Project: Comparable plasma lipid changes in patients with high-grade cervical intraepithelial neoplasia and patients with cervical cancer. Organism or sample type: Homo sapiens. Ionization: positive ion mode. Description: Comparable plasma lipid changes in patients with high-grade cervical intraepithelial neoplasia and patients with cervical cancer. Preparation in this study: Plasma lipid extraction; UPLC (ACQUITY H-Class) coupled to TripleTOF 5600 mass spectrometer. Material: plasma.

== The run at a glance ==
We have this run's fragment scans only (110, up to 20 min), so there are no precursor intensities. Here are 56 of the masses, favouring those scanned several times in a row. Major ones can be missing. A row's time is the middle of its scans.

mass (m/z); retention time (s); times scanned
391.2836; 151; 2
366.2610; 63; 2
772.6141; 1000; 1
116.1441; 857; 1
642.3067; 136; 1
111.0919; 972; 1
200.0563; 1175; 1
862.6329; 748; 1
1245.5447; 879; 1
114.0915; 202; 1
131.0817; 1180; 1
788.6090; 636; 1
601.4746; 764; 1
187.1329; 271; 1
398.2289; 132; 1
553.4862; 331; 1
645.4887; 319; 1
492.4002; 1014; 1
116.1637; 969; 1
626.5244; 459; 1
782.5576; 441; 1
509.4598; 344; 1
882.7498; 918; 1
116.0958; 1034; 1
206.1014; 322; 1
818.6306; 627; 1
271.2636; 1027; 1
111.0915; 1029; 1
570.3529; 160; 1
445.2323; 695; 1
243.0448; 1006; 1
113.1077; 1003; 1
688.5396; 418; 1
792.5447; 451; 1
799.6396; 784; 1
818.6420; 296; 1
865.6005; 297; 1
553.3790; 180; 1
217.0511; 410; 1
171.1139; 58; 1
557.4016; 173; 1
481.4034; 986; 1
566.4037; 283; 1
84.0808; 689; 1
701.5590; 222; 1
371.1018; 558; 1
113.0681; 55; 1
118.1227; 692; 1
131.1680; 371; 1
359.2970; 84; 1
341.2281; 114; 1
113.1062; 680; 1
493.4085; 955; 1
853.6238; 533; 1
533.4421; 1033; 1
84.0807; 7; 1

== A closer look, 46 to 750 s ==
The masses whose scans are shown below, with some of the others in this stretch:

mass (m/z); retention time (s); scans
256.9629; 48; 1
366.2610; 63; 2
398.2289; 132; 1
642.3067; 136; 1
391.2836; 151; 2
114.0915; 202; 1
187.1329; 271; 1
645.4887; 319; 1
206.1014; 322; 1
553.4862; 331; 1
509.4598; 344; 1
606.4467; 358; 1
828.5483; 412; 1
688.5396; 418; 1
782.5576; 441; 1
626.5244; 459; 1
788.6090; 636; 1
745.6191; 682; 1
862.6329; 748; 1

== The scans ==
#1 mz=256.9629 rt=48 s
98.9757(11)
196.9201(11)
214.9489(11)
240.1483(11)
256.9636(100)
Reads as inorganic or metal-containing ion.

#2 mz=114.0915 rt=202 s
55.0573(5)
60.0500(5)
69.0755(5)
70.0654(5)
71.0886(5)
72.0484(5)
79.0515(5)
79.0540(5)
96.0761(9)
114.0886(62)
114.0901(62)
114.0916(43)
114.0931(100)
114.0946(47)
Tentative composition C6H12NO+.

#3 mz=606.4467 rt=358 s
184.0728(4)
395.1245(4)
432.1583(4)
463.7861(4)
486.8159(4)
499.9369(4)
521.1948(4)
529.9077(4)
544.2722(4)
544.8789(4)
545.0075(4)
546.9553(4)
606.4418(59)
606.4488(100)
A weak lead: PC O-24:1, C32H64NO7P, [M+H]+.

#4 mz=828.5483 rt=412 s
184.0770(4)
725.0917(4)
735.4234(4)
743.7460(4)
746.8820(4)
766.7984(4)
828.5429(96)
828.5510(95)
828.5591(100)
Tentative composition C48H79NO8P+. This scan alone may not settle the call.

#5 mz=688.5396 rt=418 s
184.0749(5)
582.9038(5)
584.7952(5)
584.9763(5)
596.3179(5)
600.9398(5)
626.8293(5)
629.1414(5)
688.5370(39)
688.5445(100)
Reads as inorganic or metal-containing ion.

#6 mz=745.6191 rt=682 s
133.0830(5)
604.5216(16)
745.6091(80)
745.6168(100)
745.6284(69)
Tentative composition C42H86N2O6P+. This scan alone may not settle the call.

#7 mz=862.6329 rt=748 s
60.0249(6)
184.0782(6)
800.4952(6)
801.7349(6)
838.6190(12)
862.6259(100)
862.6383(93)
Tentative composition C50H89NO8P+.

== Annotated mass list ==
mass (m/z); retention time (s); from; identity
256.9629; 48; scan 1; probably an inorganic or metal-containing ion
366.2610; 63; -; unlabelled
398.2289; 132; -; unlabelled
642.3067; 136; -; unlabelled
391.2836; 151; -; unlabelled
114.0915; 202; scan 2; tentatively C6H12NO+
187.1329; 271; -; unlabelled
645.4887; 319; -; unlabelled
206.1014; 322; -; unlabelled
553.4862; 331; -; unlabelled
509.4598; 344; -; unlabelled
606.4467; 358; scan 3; tentatively PC O-24:1, C32H64NO7P [M+H]+
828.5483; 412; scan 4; tentatively C48H79NO8P+
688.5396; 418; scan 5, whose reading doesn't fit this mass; unlabelled
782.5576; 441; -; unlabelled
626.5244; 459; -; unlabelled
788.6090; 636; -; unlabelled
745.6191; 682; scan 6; tentatively C42H86N2O6P+
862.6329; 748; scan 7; tentatively C50H89NO8P+